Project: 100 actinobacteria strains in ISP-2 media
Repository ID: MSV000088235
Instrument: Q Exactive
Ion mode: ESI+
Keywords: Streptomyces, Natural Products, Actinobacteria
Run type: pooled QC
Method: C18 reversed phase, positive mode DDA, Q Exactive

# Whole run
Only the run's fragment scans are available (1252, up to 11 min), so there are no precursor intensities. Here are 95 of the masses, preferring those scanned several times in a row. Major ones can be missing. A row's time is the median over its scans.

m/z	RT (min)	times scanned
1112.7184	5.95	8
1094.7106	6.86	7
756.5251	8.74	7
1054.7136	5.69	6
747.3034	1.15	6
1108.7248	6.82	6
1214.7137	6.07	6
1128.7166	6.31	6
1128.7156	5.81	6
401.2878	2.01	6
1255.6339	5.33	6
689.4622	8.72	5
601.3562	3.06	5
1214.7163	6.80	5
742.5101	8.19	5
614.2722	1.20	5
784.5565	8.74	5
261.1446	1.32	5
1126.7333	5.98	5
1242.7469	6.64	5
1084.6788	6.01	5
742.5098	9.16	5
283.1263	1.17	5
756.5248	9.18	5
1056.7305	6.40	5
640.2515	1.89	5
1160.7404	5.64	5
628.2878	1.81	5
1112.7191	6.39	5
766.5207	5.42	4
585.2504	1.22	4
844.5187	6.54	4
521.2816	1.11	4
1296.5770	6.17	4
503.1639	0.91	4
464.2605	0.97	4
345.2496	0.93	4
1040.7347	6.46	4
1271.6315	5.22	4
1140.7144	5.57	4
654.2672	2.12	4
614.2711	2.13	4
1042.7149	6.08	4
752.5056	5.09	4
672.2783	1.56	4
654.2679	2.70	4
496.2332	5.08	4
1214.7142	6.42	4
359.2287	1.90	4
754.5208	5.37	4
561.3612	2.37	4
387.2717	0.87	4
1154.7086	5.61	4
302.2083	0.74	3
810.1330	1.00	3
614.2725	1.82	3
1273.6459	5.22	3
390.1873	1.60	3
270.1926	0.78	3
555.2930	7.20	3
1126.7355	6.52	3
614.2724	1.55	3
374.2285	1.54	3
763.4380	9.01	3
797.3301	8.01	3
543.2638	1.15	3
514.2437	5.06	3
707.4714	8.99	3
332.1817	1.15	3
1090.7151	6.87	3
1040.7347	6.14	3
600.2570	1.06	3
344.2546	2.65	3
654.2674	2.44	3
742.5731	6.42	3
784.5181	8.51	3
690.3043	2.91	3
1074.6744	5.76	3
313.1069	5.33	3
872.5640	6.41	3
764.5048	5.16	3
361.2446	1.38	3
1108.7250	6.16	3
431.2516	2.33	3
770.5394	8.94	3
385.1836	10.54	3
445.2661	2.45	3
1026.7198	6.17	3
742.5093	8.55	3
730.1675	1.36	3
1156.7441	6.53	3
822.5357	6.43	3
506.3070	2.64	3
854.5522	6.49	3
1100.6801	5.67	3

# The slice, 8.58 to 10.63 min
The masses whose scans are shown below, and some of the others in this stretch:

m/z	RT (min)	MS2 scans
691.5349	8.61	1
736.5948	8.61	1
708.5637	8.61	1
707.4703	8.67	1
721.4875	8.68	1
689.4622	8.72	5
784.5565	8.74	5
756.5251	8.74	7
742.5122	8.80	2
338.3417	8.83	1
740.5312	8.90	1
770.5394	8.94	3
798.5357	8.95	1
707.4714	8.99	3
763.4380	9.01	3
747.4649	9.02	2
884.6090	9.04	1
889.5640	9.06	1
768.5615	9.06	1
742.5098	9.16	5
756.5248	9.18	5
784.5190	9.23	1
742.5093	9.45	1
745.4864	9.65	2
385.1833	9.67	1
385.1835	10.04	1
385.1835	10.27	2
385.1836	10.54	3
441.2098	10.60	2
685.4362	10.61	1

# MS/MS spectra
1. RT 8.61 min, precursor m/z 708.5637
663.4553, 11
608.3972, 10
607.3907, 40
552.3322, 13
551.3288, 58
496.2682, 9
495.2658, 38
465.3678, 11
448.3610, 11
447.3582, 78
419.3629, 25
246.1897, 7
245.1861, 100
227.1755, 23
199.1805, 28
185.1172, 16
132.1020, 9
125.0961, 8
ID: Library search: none. No confident formula. Fragments with one fitting formula: 132.1020 C6H14NO2+, 125.0961 C8H13O+.

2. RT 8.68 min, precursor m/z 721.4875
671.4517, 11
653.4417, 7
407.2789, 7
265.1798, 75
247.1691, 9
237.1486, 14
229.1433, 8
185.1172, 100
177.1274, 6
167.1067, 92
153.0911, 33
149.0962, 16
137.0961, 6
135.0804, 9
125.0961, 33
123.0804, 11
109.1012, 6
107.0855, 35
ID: Ion C41H69O10+, likely [M+H]+ of C41H68O10; structure open.
Structure candidates for C41H68O10 [M+H]+, most likely first: 10% COC(=O)C(C)C1OC(CC2CC(OC)C(C)C3(O2)OC(C)(C2CCC(C)(C4OC(C5OC(C=O)C(C)CC5C)CC4C)O2)CC3C)CCC1C (in silico) | 90% not listed
Assigned peaks: 107.0855 = C8H11+ | 109.1012 = C8H13+ | 123.0804 = C8H11O+ | 125.0961 = C8H13O+ | 135.0804 = C9H11O+ | 137.0961 = C9H13O+ | 149.0962 = C10H13O+ | 153.0911 = C9H13O2+ | 167.1067 = C10H15O2+ | 177.1274 = C12H17O+ | 185.1172 = C10H17O3+ | 229.1433 = C12H21O4+ | 237.1486 = C14H21O3+ | 247.1691 = C16H23O2+ | 265.1798 = C16H25O3+ | 407.2789 = C24H39O5+ | 653.4417 = C40H61O7+ | 671.4517 = C40H63O8+

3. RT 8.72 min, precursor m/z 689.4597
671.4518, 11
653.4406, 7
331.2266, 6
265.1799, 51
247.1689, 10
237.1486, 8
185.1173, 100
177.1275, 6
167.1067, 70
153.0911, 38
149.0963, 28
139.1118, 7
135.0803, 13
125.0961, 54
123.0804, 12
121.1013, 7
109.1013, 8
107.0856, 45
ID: Ion C40H65O9+, likely [M+H]+ of C40H64O9; structure open.
Assigned peaks: 107.0856 = C8H11+ | 109.1013 = C8H13+ | 121.1013 = C9H13+ | 123.0804 = C8H11O+ | 125.0961 = C8H13O+ | 135.0803 = C9H11O+ | 139.1118 = C9H15O+ | 149.0963 = C10H13O+ | 153.0911 = C9H13O2+ | 167.1067 = C10H15O2+ | 177.1275 = C12H17O+ | 185.1173 = C10H17O3+ | 237.1486 = C14H21O3+ | 247.1689 = C16H23O2+ | 265.1799 = C16H25O3+ | 331.2266 = C21H31O3+ | 653.4406 = C40H61O7+ loss of 2 H2O | 671.4518 = C40H63O8+ loss of H2O

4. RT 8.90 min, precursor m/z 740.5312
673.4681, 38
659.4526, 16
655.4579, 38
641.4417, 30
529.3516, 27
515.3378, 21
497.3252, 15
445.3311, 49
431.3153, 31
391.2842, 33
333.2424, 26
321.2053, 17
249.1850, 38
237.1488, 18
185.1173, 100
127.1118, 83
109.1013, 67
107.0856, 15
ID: [M+NH4]+ of C41H70O10; a weak lead is Grisorixin methyl ester, COC(=O)C(C)C1OC(CC2CC(OC)C(C)C3(O2)OC(C)(C2CCC(C)(C4OC(C5OC(C)(O)C(C)CC5C)CC4C)O2)CC3C)CCC1C or something close to it.
Structure candidates for C41H70O10 [M+NH4]+, most likely first: 9% Grisorixin methyl ester, COC(=O)C(C)C1OC(CC2CC(OC)C(C)C3(O2)OC(C)(C2CCC(C)(C4OC(C5OC(C)(O)C(C)CC5C)CC4C)O2)CC3C)CCC1C | 3% Nigericin, (28S)-, COC1CC(CC2CCC(C)C(C(C)C(C)=O)O2)OC2(OC(C)(C3CCC(C)(C4OC(C5OC(O)(CO)C(C)CC5C)CC4C)O3)CC2C)C1C | 88% not listed
Assigned peaks: 107.0856 = C8H11+ | 109.1013 = C8H13+ | 127.1118 = C8H15O+ | 185.1173 = C10H17O3+ | 237.1488 = C14H21O3+ | 249.1850 = C16H25O2+ | 321.2053 = C19H29O4+ | 333.2424 = C21H33O3+ | 391.2842 = C24H39O4+ | 431.3153 = C27H43O4+ | 445.3311 = C28H45O4+ | 641.4417 = C39H61O7+ | 655.4579 = C40H63O7+ | 659.4526 = C39H63O8+ | 673.4681 = C40H65O8+

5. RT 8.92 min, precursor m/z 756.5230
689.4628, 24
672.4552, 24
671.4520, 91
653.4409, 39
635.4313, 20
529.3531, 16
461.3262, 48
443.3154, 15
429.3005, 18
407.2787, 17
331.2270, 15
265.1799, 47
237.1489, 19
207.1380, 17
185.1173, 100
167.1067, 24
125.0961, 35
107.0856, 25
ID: Ion C41H74NO11+, likely [M+NH4]+ of C41H70O11; structure open.
Structure candidates for C41H70O11 [M+NH4]+, most likely first: 6% COC(=O)C(C)C1OC(CC2CC(OC)C(C)C3(O2)OC(C)(C2CCC(C)(C4OC(C5OC(O)(CO)C(C)CC5C)CC4C)O2)CC3C)CCC1C (in silico) | 5% COC1CC(CC2CCC(C)C(C(C)C(=O)O)O2)OC2(OC(C)(C3CCC(C)(C4OC(C5OC(CO)(OC)C(C)CC5C)CC4C)O3)CC2C)C1C | 4% COCC1(O)OC(C2CC(C)C(C3(C)CCC(C4(C)CC(C)C5(OC(CC6CCC(C)C(C(C)C(=O)O)O6)CC(OC)C5C)O4)O3)O2)C(C)CC1C | 85% not listed
Assigned peaks: 107.0856 = C8H11+ | 125.0961 = C8H13O+ | 167.1067 = C10H15O2+ | 185.1173 = C10H17O3+ | 207.1380 = C13H19O2+ | 237.1489 = C14H21O3+ | 265.1799 = C16H25O3+ | 331.2270 = C21H31O3+ | 407.2787 = C24H39O5+ | 461.3262 = C28H45O5+ | 653.4409 = C40H61O7+ | 671.4520 = C40H63O8+ | 689.4628 = C40H65O9+

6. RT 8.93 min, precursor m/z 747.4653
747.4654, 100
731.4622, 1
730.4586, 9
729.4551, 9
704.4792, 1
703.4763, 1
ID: Ion formula C40H68NaO11+; adduct and structure open. This ion alone may not settle the call.

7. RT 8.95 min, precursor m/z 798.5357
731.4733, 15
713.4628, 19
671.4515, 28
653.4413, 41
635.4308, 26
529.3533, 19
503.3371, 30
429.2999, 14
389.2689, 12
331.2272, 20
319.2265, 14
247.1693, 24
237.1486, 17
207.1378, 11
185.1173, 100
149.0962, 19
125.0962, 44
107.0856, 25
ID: [M+NH4]+ of C43H72O12; a weak lead is COC(=O)C(C)C1OC(CC2CC(OC)C(C)C3(O2)OC(C)(C2CCC(C)(C4OC(C5OC(O)(COC(C)=O)C(C)CC5C)CC4C)O2)CC3C)CCC1C or something close to it.
Structure candidates for C43H72O12 [M+NH4]+, most likely first: 35% COC(=O)C(C)C1OC(CC2CC(OC)C(C)C3(O2)OC(C)(C2CCC(C)(C4OC(C5OC(O)(COC(C)=O)C(C)CC5C)CC4C)O2)CC3C)CCC1C | 65% not listed
Assigned peaks: 107.0856 = C8H11+ | 125.0962 = C8H13O+ | 149.0962 = C10H13O+ | 185.1173 = C10H17O3+ | 207.1378 = C13H19O2+ | 237.1486 = C14H21O3+ | 247.1693 = C16H23O2+ | 319.2265 = C20H31O3+ | 331.2272 = C21H31O3+ | 389.2689 = C24H37O4+ | 429.2999 = C27H41O4+ | 503.3371 = C30H47O6+ | 635.4308 = C40H59O6+ | 653.4413 = C40H61O7+ | 671.4515 = C40H63O8+ | 713.4628 = C42H65O9+ | 731.4733 = C42H67O10+

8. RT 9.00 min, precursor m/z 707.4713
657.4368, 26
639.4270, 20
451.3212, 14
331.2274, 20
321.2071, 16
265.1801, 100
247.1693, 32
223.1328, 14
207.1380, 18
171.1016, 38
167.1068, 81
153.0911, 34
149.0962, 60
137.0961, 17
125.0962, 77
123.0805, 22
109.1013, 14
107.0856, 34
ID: Ion formula C40H67O10+; adduct and structure open.
Structure candidates, most likely first: 20% Nigericin, COC1CC(CC2CCC(C)C(C(C)C(=O)O)O2)OC2(OC(C)(C3CCC(C)(C4OC(C5OC(O)(CO)C(C)CC5C)CC4C)O3)CC2C)C1C as [M+H-H2O]+ | 12% COC1CC(CC2CCC(C)C(C(C)C(=O)O)O2)OC2(OC(C)(C3CCC(C)(C4OC(C5OC(C=O)C(C)CC5C)CC4C)O3)CC2C)C1C as [M+H]+ | 6% Abierixin, COC1CC(CC(O)CCC(C)C=C(C)C(=O)O)OC2(OC(C)(C3CCC(C)(C4OC(C5OC(O)(CO)C(C)CC5C)CC4C)O3)CC2C)C1C as [M+H-H2O]+ | 62% not listed
Assigned peaks: 107.0856 = C8H11+ | 109.1013 = C8H13+ | 123.0805 = C8H11O+ | 125.0962 = C8H13O+ | 137.0961 = C9H13O+ | 149.0962 = C10H13O+ | 153.0911 = C9H13O2+ | 167.1068 = C10H15O2+ | 171.1016 = C9H15O3+ | 207.1380 = C13H19O2+ | 223.1328 = C13H19O3+ | 247.1693 = C16H23O2+ | 265.1801 = C16H25O3+ | 321.2071 = C19H29O4+ | 331.2274 = C21H31O3+ | 639.4270 = C39H59O7+ | 657.4368 = C39H61O8+

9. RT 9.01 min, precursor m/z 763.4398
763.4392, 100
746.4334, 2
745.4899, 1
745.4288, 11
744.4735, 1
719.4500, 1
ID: [M+K]+ of C40H68O11; probably Nigericin, COC1CC(CC2CCC(C)C(C(C)C(=O)O)O2)OC2(OC(C)(C3CCC(C)(C4OC(C5OC(O)(CO)C(C)CC5C)CC4C)O3)CC2C)C1C or a near isomer. This ion alone may not settle the call.
Assigned peaks: 719.4500 = C39H68KO9+ loss of CO2 | 745.4288 = C40H66KO10+ loss of H2O | 763.4392 = precursor

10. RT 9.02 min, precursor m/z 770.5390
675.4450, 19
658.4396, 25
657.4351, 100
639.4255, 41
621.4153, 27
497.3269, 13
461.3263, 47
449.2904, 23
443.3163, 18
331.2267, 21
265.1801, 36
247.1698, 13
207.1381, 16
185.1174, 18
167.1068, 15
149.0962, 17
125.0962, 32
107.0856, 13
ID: Ion C42H76NO11+, likely [M+NH4]+ of C42H72O11; structure open.
Assigned peaks: 107.0856 = C8H11+ | 125.0962 = C8H13O+ | 149.0962 = C10H13O+ | 167.1068 = C10H15O2+ | 185.1174 = C10H17O3+ | 207.1381 = C13H19O2+ | 247.1698 = C16H23O2+ | 265.1801 = C16H25O3+ | 331.2267 = C21H31O3+ | 449.2904 = C26H41O6+ | 461.3263 = C28H45O5+ | 639.4255 = C39H59O7+ | 657.4351 = C39H61O8+ | 675.4450 = C39H63O9+

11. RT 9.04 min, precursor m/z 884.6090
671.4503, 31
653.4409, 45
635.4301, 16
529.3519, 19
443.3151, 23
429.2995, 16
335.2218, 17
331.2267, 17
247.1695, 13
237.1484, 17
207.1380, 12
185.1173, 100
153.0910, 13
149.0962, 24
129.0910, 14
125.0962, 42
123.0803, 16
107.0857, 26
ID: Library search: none. No confident formula. Fragments with one fitting formula: 149.0962 C10H13O+, 129.0910 C7H13O2+, 125.0962 C8H13O+, 123.0803 C8H11O+, 107.0857 C8H11+.

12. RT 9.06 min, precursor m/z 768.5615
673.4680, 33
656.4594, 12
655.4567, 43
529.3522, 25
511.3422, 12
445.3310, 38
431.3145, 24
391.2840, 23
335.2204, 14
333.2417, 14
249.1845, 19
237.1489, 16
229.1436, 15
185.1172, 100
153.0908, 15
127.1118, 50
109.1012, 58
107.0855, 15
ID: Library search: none. No confident formula. Fragments with one fitting formula: 127.1118 C8H15O+, 109.1012 C8H13+, 107.0855 C8H11+.

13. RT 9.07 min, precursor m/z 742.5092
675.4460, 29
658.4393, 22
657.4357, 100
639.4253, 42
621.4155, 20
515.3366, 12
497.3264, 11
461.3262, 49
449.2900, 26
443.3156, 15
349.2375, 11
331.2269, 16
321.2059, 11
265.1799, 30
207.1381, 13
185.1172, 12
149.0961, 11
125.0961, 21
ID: Tentatively Nigericin, COC1CC(CC2CCC(C)C(C(C)C(=O)O)O2)OC2(OC(C)(C3CCC(C)(C4OC(C5OC(O)(CO)C(C)CC5C)CC4C)O3)CC2C)C1C (C40H68O11, [M+NH4]+).
Structure candidates for C40H68O11 [M+NH4]+, most likely first: 54% Nigericin, COC1CC(CC2CCC(C)C(C(C)C(=O)O)O2)OC2(OC(C)(C3CCC(C)(C4OC(C5OC(O)(CO)C(C)CC5C)CC4C)O3)CC2C)C1C | 14% Abierixin, COC1CC(CC(O)CCC(C)C=C(C)C(=O)O)OC2(OC(C)(C3CCC(C)(C4OC(C5OC(O)(CO)C(C)CC5C)CC4C)O3)CC2C)C1C | 32% not listed
Assigned peaks: 125.0961 = C8H13O+ | 149.0961 = C10H13O+ | 185.1172 = C10H17O3+ | 207.1381 = C13H19O2+ | 265.1799 = C16H25O3+ | 321.2059 = C19H29O4+ | 331.2269 = C21H31O3+ | 349.2375 = C21H33O4+ | 449.2900 = C26H41O6+ | 461.3262 = C28H45O5+ | 639.4253 = C39H59O7+ | 657.4357 = C39H61O8+ | 675.4460 = C39H63O9+

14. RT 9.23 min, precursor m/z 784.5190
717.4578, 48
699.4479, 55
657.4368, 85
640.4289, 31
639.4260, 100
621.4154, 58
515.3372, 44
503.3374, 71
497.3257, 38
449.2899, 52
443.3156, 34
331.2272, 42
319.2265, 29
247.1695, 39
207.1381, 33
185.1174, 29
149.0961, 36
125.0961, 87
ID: [M+NH4]+ of C42H70O12; a weak lead is COC1CC(CC2CCC(C)C(C(C)C(=O)O)O2)OC2(OC(C)(C3CCC(C)(C4OC(C5OC(O)(COC(C)=O)C(C)CC5C)CC4C)O3)CC2C)C1C or something close to it.
Structure candidates for C42H70O12 [M+NH4]+, most likely first: 13% COC1CC(CC2CCC(C)C(C(C)C(=O)O)O2)OC2(OC(C)(C3CCC(C)(C4OC(C5OC(O)(COC(C)=O)C(C)CC5C)CC4C)O3)CC2C)C1C | 87% not listed
Assigned peaks: 125.0961 = C8H13O+ | 149.0961 = C10H13O+ | 185.1174 = C10H17O3+ | 207.1381 = C13H19O2+ | 247.1695 = C16H23O2+ | 319.2265 = C20H31O3+ | 331.2272 = C21H31O3+ | 443.3156 = C28H43O4+ | 449.2899 = C26H41O6+ | 503.3374 = C30H47O6+ | 621.4154 = C39H57O6+ | 639.4260 = C39H59O7+ | 657.4368 = C39H61O8+ | 699.4479 = C41H63O9+ | 717.4578 = C41H65O10+

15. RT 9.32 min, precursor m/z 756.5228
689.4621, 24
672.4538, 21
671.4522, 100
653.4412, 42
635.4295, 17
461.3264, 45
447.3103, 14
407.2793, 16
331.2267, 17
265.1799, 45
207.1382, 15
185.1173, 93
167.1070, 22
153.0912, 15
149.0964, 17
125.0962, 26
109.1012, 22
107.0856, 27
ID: Ion C41H74NO11+, likely [M+NH4]+ of C41H70O11; structure open.
Structure candidates for C41H70O11 [M+NH4]+, most likely first: 6% COC(=O)C(C)C1OC(CC2CC(OC)C(C)C3(O2)OC(C)(C2CCC(C)(C4OC(C5OC(O)(CO)C(C)CC5C)CC4C)O2)CC3C)CCC1C (in silico) | 5% COC1CC(CC2CCC(C)C(C(C)C(=O)O)O2)OC2(OC(C)(C3CCC(C)(C4OC(C5OC(CO)(OC)C(C)CC5C)CC4C)O3)CC2C)C1C | 4% COCC1(O)OC(C2CC(C)C(C3(C)CCC(C4(C)CC(C)C5(OC(CC6CCC(C)C(C(C)C(=O)O)O6)CC(OC)C5C)O4)O3)O2)C(C)CC1C | 85% not listed
Assigned peaks: 107.0856 = C8H11+ | 109.1012 = C8H13+ | 125.0962 = C8H13O+ | 149.0964 = C10H13O+ | 153.0912 = C9H13O2+ | 167.1070 = C10H15O2+ | 185.1173 = C10H17O3+ | 207.1382 = C13H19O2+ | 265.1799 = C16H25O3+ | 331.2267 = C21H31O3+ | 407.2793 = C24H39O5+ | 447.3103 = C27H43O5+ | 461.3264 = C28H45O5+ | 653.4412 = C40H61O7+ | 671.4522 = C40H63O8+ | 689.4621 = C40H65O9+

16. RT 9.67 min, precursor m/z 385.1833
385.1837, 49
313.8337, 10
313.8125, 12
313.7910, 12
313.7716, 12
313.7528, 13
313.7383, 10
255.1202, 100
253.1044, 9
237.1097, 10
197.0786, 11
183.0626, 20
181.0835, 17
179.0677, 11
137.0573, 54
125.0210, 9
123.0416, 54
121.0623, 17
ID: Best ion formula, uncertain: C17H30NaO8+.
Assigned peaks: 121.0623 = C6H10NaO+ | 123.0416 = C5H8NaO2+ | 125.0210 = C4H6NaO3+ | 137.0573 = C6H10NaO2+ | 179.0677 = C8H12NaO3+ | 181.0835 = C8H14NaO3+ | 183.0626 = C7H12NaO4+ | 197.0786 = C8H14NaO4+ | 237.1097 = C11H18NaO4+ | 253.1044 = C11H18NaO5+ | 255.1202 = C11H20NaO5+ | 385.1837 = precursor

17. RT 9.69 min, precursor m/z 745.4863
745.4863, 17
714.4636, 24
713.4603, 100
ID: Ion C41H70NaO10+, likely [M+Na]+ of C41H70O10; structure open.
Assigned peaks: 713.4603 = C40H66NaO9+ loss of CH4O | 745.4863 = precursor

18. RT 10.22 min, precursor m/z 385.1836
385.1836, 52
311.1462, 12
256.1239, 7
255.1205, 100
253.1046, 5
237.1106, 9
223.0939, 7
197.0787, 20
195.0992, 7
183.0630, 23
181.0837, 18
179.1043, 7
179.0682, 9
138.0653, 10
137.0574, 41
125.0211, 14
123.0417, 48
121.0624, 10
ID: Best ion formula, uncertain: C17H30NaO8+.
Assigned peaks: 121.0624 = C6H10NaO+ | 123.0417 = C5H8NaO2+ | 125.0211 = C4H6NaO3+ | 137.0574 = C6H10NaO2+ | 179.0682 = C8H12NaO3+ | 179.1043 = C9H16NaO2+ | 181.0837 = C8H14NaO3+ | 183.0630 = C7H12NaO4+ | 195.0992 = C9H16NaO3+ | 197.0787 = C8H14NaO4+ | 223.0939 = C10H16NaO4+ | 237.1106 = C11H18NaO4+ | 253.1046 = C11H18NaO5+ | 255.1205 = C11H20NaO5+ | 311.1462 = C14H24NaO6+ loss of C3H6O2 | 385.1836 = precursor

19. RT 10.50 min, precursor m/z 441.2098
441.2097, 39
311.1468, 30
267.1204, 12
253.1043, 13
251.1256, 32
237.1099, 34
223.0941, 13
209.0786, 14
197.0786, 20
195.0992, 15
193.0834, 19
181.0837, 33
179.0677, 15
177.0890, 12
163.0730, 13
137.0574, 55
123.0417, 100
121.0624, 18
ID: Ion C20H34NaO9+, likely [M+Na]+ of C20H34O9; structure open.
Assigned peaks: 121.0624 = C6H10NaO+ | 123.0417 = C5H8NaO2+ | 137.0574 = C6H10NaO2+ | 163.0730 = C8H12NaO2+ | 177.0890 = C9H14NaO2+ | 179.0677 = C8H12NaO3+ | 181.0837 = C8H14NaO3+ | 193.0834 = C9H14NaO3+ | 195.0992 = C9H16NaO3+ | 197.0786 = C8H14NaO4+ | 209.0786 = C9H14NaO4+ | 223.0941 = C10H16NaO4+ | 237.1099 = C11H18NaO4+ | 251.1256 = C12H20NaO4+ | 253.1043 = C11H18NaO5+ | 267.1204 = C12H20NaO5+ | 311.1468 = C14H24NaO6+ | 441.2097 = precursor

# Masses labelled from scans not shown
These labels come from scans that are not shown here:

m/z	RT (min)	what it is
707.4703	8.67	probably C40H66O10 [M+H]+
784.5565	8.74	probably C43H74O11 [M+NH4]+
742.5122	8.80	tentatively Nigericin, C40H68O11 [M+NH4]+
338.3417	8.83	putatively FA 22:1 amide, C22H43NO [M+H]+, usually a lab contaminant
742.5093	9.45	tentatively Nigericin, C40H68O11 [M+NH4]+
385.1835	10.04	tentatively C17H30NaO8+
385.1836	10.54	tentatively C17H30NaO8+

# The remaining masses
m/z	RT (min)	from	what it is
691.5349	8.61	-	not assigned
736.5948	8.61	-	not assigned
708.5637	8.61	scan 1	not assigned
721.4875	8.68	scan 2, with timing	probably [M+H-H2O]+ of the molecule that gives 756.5251 (C41H70O11)
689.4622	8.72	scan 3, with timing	probably [M+H-H2O]+ of the molecule that gives 707.4703 (C40H66O10)
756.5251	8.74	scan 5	probably C41H70O11 [M+NH4]+
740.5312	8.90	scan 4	tentatively Grisorixin methyl ester or an isomer, C41H70O10 [M+NH4]+
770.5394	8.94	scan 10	probably C42H72O11 [M+NH4]+
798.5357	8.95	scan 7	tentatively COC(=O)C(C)C1OC(CC2CC(OC)C(C)C3(O2)OC(C)(C2CCC(C)(C4OC(C5OC(O)(COC(C)=O)C(C)CC5C)CC4C)O2)CC3C)CCC1C or an isomer, C43H72O12 [M+NH4]+
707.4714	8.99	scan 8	C40H67O10+
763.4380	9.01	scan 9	likely Nigericin or an isomer, C40H68O11 [M+K]+
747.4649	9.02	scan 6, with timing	probably [M+Na]+ of the molecule that gives 763.4380 (likely Nigericin or an isomer)
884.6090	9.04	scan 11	not assigned
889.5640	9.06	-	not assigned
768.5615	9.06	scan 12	not assigned
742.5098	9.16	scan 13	tentatively Nigericin, C40H68O11 [M+NH4]+
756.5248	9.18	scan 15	probably C41H70O11 [M+NH4]+
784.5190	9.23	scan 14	tentatively COC1CC(CC2CCC(C)C(C(C)C(=O)O)O2)OC2(OC(C)(C3CCC(C)(C4OC(C5OC(O)(COC(C)=O)C(C)CC5C)CC4C)O3)CC2C)C1C or an isomer, C42H70O12 [M+NH4]+
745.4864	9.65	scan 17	probably C41H70O10 [M+Na]+
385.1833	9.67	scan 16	tentatively C17H30NaO8+
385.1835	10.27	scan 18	tentatively C17H30NaO8+
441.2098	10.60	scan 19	probably C20H34O9 [M+Na]+
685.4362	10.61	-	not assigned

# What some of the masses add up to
- At 8.67 min, 2 masses probably come from one molecule, C40H66O10: 707.4703 [M+H]+ and 689.4622 [M+H-H2O]+.
- At 8.74 min, 2 masses probably come from one molecule, C41H70O11: 756.5251 [M+NH4]+ and 721.4875 [M+H-H2O]+.
- At 9.01 min, 2 masses probably come from one molecule, likely Nigericin or an isomer (C40H68O11): 763.4380 [M+K]+ and 747.4649 [M+Na]+.